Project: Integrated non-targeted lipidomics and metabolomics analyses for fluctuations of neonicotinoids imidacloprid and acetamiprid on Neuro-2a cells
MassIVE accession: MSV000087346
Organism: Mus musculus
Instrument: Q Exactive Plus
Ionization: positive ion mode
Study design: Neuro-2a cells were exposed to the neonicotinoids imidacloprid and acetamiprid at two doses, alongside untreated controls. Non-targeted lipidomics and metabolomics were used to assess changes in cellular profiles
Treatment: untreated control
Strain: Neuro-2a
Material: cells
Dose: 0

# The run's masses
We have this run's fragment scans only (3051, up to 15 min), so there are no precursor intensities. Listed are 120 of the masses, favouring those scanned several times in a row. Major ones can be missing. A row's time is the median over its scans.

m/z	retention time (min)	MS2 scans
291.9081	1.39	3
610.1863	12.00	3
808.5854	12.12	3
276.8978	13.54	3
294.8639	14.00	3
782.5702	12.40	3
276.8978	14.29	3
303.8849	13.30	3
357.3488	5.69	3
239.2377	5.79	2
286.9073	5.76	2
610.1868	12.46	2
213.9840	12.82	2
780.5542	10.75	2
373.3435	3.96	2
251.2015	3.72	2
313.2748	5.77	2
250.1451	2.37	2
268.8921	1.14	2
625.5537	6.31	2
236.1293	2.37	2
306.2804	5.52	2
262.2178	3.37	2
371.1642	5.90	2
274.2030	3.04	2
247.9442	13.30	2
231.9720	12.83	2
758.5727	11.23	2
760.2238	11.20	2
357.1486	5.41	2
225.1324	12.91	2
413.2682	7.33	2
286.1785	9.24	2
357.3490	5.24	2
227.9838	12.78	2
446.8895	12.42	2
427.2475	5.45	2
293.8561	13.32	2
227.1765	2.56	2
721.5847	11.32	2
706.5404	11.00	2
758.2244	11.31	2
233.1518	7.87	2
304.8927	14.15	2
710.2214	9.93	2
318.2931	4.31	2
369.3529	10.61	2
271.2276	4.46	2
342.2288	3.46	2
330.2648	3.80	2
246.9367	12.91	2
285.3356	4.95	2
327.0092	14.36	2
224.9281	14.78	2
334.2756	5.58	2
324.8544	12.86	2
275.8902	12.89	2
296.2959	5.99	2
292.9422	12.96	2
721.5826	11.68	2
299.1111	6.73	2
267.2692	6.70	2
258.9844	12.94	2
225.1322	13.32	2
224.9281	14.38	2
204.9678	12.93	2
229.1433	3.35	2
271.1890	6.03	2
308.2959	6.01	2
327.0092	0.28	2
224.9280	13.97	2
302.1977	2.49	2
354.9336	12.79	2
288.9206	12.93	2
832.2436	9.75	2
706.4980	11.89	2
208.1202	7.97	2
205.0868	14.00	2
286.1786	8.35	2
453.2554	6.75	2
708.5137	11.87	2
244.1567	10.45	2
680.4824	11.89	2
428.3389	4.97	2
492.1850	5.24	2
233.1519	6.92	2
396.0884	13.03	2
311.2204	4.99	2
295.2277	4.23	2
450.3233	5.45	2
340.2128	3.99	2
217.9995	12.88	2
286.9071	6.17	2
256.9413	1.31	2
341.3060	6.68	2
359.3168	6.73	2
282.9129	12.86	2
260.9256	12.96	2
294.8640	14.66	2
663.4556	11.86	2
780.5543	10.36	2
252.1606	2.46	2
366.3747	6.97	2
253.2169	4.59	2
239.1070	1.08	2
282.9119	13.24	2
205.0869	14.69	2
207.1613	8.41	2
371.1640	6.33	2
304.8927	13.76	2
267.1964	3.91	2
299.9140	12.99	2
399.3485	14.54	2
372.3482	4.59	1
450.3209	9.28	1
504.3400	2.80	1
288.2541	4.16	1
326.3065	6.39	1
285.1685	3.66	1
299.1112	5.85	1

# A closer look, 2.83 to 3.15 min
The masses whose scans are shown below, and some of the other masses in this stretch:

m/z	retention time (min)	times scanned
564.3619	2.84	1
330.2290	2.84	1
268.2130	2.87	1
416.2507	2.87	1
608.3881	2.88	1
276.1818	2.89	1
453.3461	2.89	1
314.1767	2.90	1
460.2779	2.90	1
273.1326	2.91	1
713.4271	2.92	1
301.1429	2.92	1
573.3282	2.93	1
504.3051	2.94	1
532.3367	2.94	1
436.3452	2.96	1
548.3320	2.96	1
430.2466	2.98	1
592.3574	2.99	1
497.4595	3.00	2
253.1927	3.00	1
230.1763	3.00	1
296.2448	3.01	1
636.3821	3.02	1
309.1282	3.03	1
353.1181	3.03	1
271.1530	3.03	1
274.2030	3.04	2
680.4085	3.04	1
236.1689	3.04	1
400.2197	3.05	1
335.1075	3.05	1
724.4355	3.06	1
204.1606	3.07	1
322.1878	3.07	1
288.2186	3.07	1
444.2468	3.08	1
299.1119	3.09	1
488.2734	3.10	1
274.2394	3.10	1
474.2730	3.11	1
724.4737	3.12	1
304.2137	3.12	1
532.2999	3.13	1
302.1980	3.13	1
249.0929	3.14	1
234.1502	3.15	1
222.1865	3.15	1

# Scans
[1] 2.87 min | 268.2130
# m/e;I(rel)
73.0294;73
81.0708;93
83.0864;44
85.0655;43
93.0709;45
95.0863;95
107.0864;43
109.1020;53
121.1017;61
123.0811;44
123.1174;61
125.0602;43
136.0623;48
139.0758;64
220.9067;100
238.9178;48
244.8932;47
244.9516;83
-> Tentative composition C12H30NO5+. This spectrum alone may not be enough to confirm it.
Annotated peaks: m/z 139.0758 C8H11O2+; m/z 125.0602 C7H9O2+; m/z 123.1174 C9H15+; m/z 123.0811 C8H11O+; m/z 121.1017 C9H13+; m/z 109.1020 C8H13+; m/z 107.0864 C8H11+; m/z 95.0863 C7H11+; m/z 93.0709 C7H9+; m/z 85.0655 C5H9O+; m/z 83.0864 C6H11+; m/z 81.0708 C6H9+; m/z 73.0294 C3H5O2+

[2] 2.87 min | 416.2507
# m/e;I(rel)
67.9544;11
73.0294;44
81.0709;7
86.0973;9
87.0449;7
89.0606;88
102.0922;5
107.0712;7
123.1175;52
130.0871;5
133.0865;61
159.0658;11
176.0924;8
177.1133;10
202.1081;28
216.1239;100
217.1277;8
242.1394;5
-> Formula candidates: C17H38NO10+ 0.55. If C17H38NO10+: fragment formulas: 216.1239 C10H18NO4+, 202.1081 C9H16NO4+, 177.1133 C8H17O4+, 176.0924 C7H14NO4+, 159.0658 C7H11O4+, 133.0865 C6H13O3+, 123.1175 C9H15+, 107.0712 C4H11O3+, 89.0606 C4H9O2+, 87.0449 C4H7O2+, 81.0709 C6H9+, 73.0294 C3H5O2+.

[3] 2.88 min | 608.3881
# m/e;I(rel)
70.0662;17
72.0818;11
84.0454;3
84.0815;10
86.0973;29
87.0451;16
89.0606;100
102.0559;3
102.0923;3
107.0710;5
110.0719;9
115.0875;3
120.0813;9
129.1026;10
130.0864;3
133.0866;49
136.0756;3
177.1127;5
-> Tentative composition C26H58NO14+.
Annotated peaks: m/z 177.1127 C8H17O4+; m/z 133.0866 C6H13O3+; m/z 107.0710 C4H11O3+; m/z 89.0606 C4H9O2+; m/z 87.0451 C4H7O2+

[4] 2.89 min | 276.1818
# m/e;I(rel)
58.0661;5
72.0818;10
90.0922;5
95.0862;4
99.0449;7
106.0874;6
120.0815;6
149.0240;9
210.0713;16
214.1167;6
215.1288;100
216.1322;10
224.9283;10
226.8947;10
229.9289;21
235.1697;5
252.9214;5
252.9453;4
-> By mass alone: 106.0874 C4H12NO2+, 99.0449 C5H7O2+, 72.0818 C4H10N+. Formula candidates: C13H26NO5+ 0.44.

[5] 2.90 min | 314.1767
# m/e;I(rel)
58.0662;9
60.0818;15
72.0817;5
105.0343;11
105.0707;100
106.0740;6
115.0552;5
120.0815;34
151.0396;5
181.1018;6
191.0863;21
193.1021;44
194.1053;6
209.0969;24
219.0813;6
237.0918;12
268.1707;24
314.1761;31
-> Neutral losses: CH2O2 to 268.1707. Formula candidates: C19H24NO3+ 0.88. The first would be C19H23NO3 as [M+H]+. If C19H24NO3+: assigned ions: 268.1707 C18H22NO+, 237.0918 C16H13O2+, 219.0813 C16H11O+, 209.0969 C15H13O+, 193.1021 C15H13+, 181.1018 C14H13+, 151.0396 C8H7O3+, 120.0815 C8H10N+, 115.0552 C9H7+, 105.0707 C8H9+, 105.0343 C7H5O+, 72.0817 C4H10N+, 60.0818 C3H10N+, 58.0662 C3H8N+.

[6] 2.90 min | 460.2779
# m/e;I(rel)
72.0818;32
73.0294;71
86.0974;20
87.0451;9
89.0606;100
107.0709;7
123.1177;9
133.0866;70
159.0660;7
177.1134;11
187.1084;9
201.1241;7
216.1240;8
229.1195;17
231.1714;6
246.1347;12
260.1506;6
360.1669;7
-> By mass alone: 133.0866 C6H13O3+, 123.1177 C9H15+, 107.0709 C4H11O3+, 89.0606 C4H9O2+, 87.0451 C4H7O2+, 86.0974 C5H12N+, 73.0294 C3H5O2+, 72.0818 C4H10N+.

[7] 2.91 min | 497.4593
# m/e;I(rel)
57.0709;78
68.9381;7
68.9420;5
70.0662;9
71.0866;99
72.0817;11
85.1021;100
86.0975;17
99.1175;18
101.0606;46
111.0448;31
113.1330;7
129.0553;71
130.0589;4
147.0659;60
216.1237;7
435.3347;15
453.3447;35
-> By mass alone: 129.0553 C6H9O3+, 113.1330 C8H17+, 111.0448 C6H7O2+, 101.0606 C5H9O2+, 99.1175 C7H15+, 86.0975 C5H12N+, 85.1021 C6H13+, 72.0817 C4H10N+, 71.0866 C5H11+.

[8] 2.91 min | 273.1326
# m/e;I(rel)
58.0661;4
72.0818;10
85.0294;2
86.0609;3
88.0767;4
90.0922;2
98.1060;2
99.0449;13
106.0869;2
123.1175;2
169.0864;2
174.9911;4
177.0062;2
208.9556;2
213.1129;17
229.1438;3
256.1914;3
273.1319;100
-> Neutral losses: CO2 to 229.1438, C2H4O2 to 213.1129. By mass alone: 123.1175 C9H15+, 106.0869 C4H12NO2+, 99.0449 C5H7O2+, 90.0922 C4H12NO+, 88.0767 C4H10NO+, 86.0609 C4H8NO+, 85.0294 C4H5O2+, 58.0661 C3H8N+.

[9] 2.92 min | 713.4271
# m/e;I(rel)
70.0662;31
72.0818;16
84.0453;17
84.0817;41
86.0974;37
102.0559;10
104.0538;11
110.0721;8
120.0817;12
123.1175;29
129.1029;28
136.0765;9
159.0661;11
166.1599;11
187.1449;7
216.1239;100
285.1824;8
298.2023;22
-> By mass alone: 166.1599 C11H20N+, 159.0661 C7H11O4+, 136.0765 C8H10NO+, 129.1029 C6H13N2O+, 123.1175 C9H15+, 120.0817 C8H10N+, 110.0721 C5H8N3+, 102.0559 C4H8NO2+, 86.0974 C5H12N+, 84.0817 C5H10N+, 84.0453 C4H6NO+, 72.0818 C4H10N+, 70.0662 C4H8N+.

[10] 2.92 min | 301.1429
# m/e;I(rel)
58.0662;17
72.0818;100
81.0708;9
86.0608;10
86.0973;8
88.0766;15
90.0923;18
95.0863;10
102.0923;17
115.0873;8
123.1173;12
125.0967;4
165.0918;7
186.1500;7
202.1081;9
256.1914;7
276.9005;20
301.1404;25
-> By mass alone: 123.1173 C9H15+, 115.0873 C5H11N2O+, 102.0923 C5H12NO+, 95.0863 C7H11+, 90.0923 C4H12NO+, 88.0766 C4H10NO+, 86.0973 C5H12N+, 86.0608 C4H8NO+, 81.0708 C6H9+, 72.0818 C4H10N+.

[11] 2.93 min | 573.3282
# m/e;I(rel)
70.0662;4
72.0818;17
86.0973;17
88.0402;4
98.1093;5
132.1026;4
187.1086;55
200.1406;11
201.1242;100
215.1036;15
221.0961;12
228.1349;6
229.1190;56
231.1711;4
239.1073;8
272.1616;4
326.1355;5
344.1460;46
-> By mass alone: 86.0973 C5H12N+, 72.0818 C4H10N+.

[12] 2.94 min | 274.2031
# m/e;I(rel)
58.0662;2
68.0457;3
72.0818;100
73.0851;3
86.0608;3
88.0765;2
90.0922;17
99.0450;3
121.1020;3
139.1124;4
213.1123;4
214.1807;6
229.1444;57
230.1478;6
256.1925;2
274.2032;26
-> Tentative composition C14H28NO4+.
Annotated peaks: m/z 274.2032 C14H28NO4+ precursor; m/z 229.1444 C12H21O4+ (C2H7N lost); m/z 214.1807 C12H24NO2+ (C2H4O2 lost); m/z 90.0922 C4H12NO+; m/z 72.0818 C4H10N+

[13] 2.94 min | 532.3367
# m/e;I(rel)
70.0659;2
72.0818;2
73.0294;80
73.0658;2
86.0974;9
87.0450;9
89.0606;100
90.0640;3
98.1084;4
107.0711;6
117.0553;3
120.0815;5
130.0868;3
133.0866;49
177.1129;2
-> Tentative composition C23H50NO12+.
Possible structures for C23H46O12 [M+NH4]+ (probability): 18% CCOC(=O)CCOCCOCCOCCOCCOCCOCCOCCOCCOCCO; 17% OCCOCCOCCOCCOCCOCCOCCOCCOCCOCCOCC1CO1; 4% O=CCCOCCOCCOCCOCCOCCOCCOCCOCCOCCOCCO (in silico); 61% something else
Annotated peaks: m/z 133.0866 C6H13O3+; m/z 107.0711 C4H11O3+; m/z 89.0606 C4H9O2+; m/z 87.0450 C4H7O2+; m/z 73.0294 C3H5O2+

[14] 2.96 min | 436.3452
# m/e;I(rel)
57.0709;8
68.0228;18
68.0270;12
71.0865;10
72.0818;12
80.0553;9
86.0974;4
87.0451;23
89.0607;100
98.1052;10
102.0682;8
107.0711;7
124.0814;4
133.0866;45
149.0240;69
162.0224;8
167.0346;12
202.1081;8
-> C26H46NO4+; most likely C26H42O4 as [M+NH4]+. No structure assigned. This scan alone may not settle the call.
Annotated peaks: m/z 202.1081 C9H16NO4+; m/z 167.0346 C8H7O4+; m/z 149.0240 C8H5O3+; m/z 107.0711 C4H11O3+; m/z 87.0451 C4H7O2+; m/z 71.0865 C5H11+; m/z 57.0709 C4H9+

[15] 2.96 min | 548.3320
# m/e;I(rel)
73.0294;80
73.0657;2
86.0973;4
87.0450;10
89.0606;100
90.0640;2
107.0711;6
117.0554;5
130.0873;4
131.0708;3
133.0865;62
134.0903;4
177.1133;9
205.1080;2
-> C23H50NO13+; most likely C23H46O13 as [M+NH4]+. No structure assigned.
Possible structures for C23H46O13 [M+NH4]+ (probability): 20% O=COCCOCCOCCOCCOCCOCCOCCOCCOCCOCCOCCO (in silico); 80% something else
Annotated peaks: m/z 177.1133 C8H17O4+; m/z 133.0865 C6H13O3+; m/z 117.0554 C5H9O3+; m/z 107.0711 C4H11O3+; m/z 89.0606 C4H9O2+; m/z 87.0450 C4H7O2+; m/z 73.0294 C3H5O2+

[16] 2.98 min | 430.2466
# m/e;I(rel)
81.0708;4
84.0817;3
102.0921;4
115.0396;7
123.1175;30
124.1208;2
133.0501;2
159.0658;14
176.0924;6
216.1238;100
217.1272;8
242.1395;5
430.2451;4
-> Likely COC(=O)CCC(=O)OCCN1C(C)(C)CC(OC(=O)CCC(=O)OC)CC1(C)C (C21H35NO8, [M+H]+).
Possible structures for C21H35NO8 [M+H]+ (probability): 78% COC(=O)CCC(=O)OCCN1C(C)(C)CC(OC(=O)CCC(=O)OC)CC1(C)C; 22% something else
Annotated peaks: m/z 430.2451 C21H36NO8+ precursor; m/z 242.1395 C12H20NO4+; m/z 216.1238 C10H18NO4+; m/z 176.0924 C7H14NO4+; m/z 159.0658 C7H11O4+ (*CCOC(=O)CCC(=O)OC); m/z 123.1175 C9H15+; m/z 115.0396 C5H7O3+ (*C(=O)CCC(=O)OC)

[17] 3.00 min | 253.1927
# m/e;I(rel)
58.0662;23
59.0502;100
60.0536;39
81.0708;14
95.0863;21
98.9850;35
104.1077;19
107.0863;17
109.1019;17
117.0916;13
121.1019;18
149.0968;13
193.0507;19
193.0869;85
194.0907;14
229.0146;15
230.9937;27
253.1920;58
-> By mass alone: 149.0968 C10H13O+, 121.1019 C9H13+, 117.0916 C6H13O2+, 109.1019 C8H13+, 107.0863 C8H11+, 104.1077 C5H14NO+, 95.0863 C7H11+, 81.0708 C6H9+.

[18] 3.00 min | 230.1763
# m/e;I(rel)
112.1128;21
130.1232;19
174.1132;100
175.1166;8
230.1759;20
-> Likely Icaridin, CCC(C)OC(=O)N1CCCCC1CCO (C12H23NO3, [M+H]+).
Possible structures for C12H23NO3 [M+H]+ (probability): 81% Icaridin, CCC(C)OC(=O)N1CCCCC1CCO; 19% something else
Annotated peaks: m/z 230.1759 C12H24NO3+ precursor; m/z 174.1132 C8H16NO3+ (*OC(=O)N1CCCCC1CCO); m/z 130.1232 C7H16NO+ (*N1CCCCC1CCO); m/z 112.1128 C7H14N+

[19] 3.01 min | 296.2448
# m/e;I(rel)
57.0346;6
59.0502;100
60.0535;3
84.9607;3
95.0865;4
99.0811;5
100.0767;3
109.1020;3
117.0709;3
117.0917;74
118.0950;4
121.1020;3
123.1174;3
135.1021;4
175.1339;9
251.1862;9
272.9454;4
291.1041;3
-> Tentative composition C14H34NO5+.
Possible structures for C14H30O5 [M+NH4]+ (probability): 6% CCOCC(C)OCC(C)OCC(C)OCC(C)O; 4% 2-[2-[2-(2-ethoxypropoxy)propoxy]propoxy]propan-1-ol, CCOC(C)COC(C)COC(C)COC(C)CO; 90% something else
Annotated peaks: m/z 251.1862 C12H27O5+ (C2H7N lost); m/z 135.1021 C6H15O3+; m/z 117.0917 C6H13O2+; m/z 99.0811 C6H11O+; m/z 59.0502 C3H7O+; m/z 57.0346 C3H5O+

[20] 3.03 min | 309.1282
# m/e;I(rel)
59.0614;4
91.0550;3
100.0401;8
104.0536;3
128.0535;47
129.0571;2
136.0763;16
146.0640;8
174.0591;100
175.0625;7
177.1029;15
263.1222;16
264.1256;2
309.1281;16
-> Likely benzylpenilloic acid, CC1(C)SC(CNC(=O)Cc2ccccc2)NC1C(=O)O (C15H20N2O3S, [M+H]+).
Possible structures for C15H20N2O3S [M+H]+ (probability): 77% benzylpenilloic acid, CC1(C)SC(CNC(=O)Cc2ccccc2)NC1C(=O)O; 23% something else
Annotated peaks: m/z 309.1281 C15H21N2O3S+ precursor; m/z 263.1222 C14H19N2OS+ (CH2O2 lost); m/z 177.1029 C10H13N2O+; m/z 174.0591 C7H12NO2S+ (*CC1NC(C(=O)O)C(C)(C)S1); m/z 146.0640 C6H12NOS+; m/z 136.0763 C8H10NO+ (*NC(=O)Cc1ccccc1); m/z 128.0535 C6H10NS+; m/z 100.0401 C4H6NO2+

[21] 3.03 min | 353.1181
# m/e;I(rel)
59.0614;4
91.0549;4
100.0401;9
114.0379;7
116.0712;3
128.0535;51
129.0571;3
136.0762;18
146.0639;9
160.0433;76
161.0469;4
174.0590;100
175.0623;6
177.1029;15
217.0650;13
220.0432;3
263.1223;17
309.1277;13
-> Tentatively Benzylpenicilloic acid, CC1(C)SC(C(NC(=O)Cc2ccccc2)C(=O)O)NC1C(=O)O (C16H20N2O5S, [M+H]+).
Possible structures for C16H20N2O5S [M+H]+ (probability): 68% Benzylpenicilloic acid, CC1(C)SC(C(NC(=O)Cc2ccccc2)C(=O)O)NC1C(=O)O; 7% CC1(C)C(C(=O)O)N2C(=O)C(NC(=O)Cc3ccccc3)C2[SH]1O; 25% something else
Annotated peaks: m/z 309.1277 C15H21N2O3S+ (CO2 lost); m/z 263.1223 C14H19N2OS+ (C2H2O4 lost); m/z 217.0650 C8H13N2O3S+; m/z 177.1029 C10H13N2O+; m/z 174.0590 C7H12NO2S+; m/z 160.0433 C6H10NO2S+; m/z 146.0639 C6H12NOS+; m/z 136.0762 C8H10NO+; m/z 128.0535 C6H10NS+; m/z 114.0379 C5H8NS+; m/z 100.0401 C4H6NO2+; m/z 91.0549 C7H7+

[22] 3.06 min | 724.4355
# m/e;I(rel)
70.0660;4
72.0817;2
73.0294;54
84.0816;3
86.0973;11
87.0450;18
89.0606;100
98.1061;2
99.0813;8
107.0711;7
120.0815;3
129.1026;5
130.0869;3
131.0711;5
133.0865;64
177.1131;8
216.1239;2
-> C31H66NO17+; most likely C31H62O17 as [M+NH4]+. No structure assigned.
Possible structures for C31H62O17 [M+NH4]+ (probability): 15% O=C(O)CCOCCOCCOCCOCCOCCOCCOCCOCCOCCOCCOCCOCCOCCOCCO; 10% O=COCCOCCOCCOCCOCCOCCOCCOCCOCCOCCOCCOCCOCCOCCOCCO (in silico); 8% COC(=O)COCCOCCOCCOCCOCCOCCOCCOCCOCCOCCOCCOCCOCCOCCO; 67% something else
Annotated peaks: m/z 177.1131 C8H17O4+; m/z 133.0865 C6H13O3+; m/z 131.0711 C6H11O3+; m/z 107.0711 C4H11O3+; m/z 99.0813 C6H11O+; m/z 89.0606 C4H9O2+; m/z 87.0450 C4H7O2+; m/z 73.0294 C3H5O2+

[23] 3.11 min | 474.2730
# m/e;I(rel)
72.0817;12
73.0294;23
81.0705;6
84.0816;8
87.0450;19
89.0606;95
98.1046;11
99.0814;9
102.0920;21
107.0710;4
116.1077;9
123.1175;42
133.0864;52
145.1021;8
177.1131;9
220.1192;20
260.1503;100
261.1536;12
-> By mass alone: 145.1021 C11H13+, 133.0864 C6H13O3+, 123.1175 C9H15+, 116.1077 C6H14NO+, 102.0920 C5H12NO+, 99.0814 C6H11O+, 89.0606 C4H9O2+, 87.0450 C4H7O2+, 84.0816 C5H10N+, 81.0705 C6H9+, 73.0294 C3H5O2+, 72.0817 C4H10N+.

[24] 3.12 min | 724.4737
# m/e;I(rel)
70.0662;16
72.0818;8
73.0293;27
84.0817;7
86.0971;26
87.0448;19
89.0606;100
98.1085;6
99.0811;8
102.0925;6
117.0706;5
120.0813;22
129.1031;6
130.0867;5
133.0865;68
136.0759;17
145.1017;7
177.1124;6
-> By mass alone: 145.1017 C11H13+, 133.0865 C6H13O3+, 130.0867 C6H12NO2+, 129.1031 C6H13N2O+, 120.0813 C8H10N+, 117.0706 C9H9+, 102.0925 C5H12NO+, 99.0811 C6H11O+, 89.0606 C4H9O2+, 87.0448 C4H7O2+, 86.0971 C5H12N+, 84.0817 C5H10N+, 73.0293 C3H5O2+, 72.0818 C4H10N+.

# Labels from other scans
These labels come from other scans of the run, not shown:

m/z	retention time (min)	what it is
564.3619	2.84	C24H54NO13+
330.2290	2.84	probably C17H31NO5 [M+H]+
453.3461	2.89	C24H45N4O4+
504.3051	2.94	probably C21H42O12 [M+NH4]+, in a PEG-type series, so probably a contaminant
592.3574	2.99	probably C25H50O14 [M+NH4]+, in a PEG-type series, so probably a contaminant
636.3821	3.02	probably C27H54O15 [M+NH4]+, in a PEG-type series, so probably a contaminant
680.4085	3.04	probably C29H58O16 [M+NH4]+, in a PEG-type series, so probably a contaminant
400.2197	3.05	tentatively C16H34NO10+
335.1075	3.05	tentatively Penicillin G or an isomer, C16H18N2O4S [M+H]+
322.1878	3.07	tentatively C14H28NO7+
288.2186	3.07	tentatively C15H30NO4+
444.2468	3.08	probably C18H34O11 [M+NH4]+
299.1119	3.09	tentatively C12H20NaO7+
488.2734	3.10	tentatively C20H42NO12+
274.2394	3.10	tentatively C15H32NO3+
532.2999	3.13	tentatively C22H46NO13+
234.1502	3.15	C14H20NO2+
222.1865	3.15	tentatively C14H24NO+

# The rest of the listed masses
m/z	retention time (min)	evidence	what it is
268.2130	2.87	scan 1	tentatively C12H30NO5+
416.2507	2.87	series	likely an ethoxylated polymer, one of a series 44.026 Da apart in neutral mass
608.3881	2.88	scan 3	tentatively C26H58NO14+
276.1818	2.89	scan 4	unknown
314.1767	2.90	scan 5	unknown
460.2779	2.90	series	likely an ethoxylated polymer, one of a series 44.026 Da apart in neutral mass
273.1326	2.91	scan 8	unknown
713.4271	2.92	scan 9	unknown
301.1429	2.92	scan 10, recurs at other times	unknown (perhaps background, or a peak's tail)
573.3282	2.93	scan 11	unknown
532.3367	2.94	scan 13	tentatively C23H50NO12+
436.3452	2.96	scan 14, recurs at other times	probably C26H42O4 [M+NH4]+ (perhaps background, or a peak's tail)
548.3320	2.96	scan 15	probably C23H46O13 [M+NH4]+, in a PEG-type series, so probably a contaminant
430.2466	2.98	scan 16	likely COC(=O)CCC(=O)OCCN1C(C)(C)CC(OC(=O)CCC(=O)OC)CC1(C)C, C21H35NO8 [M+H]+, usually a lab contaminant
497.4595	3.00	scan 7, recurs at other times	unknown (perhaps background, or a peak's tail)
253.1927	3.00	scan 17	unknown
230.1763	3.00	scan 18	likely Icaridin, C12H23NO3 [M+H]+
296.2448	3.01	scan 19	tentatively C14H34NO5+
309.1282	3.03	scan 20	likely benzylpenilloic acid, C15H20N2O3S [M+H]+
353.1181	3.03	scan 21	tentatively Benzylpenicilloic acid, C16H20N2O5S [M+H]+
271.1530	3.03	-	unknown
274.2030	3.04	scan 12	tentatively C14H28NO4+
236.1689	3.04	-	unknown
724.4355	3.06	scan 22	probably C31H62O17 [M+NH4]+, in a PEG-type series, so probably a contaminant
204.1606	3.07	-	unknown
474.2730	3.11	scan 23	unknown
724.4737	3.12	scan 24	unknown
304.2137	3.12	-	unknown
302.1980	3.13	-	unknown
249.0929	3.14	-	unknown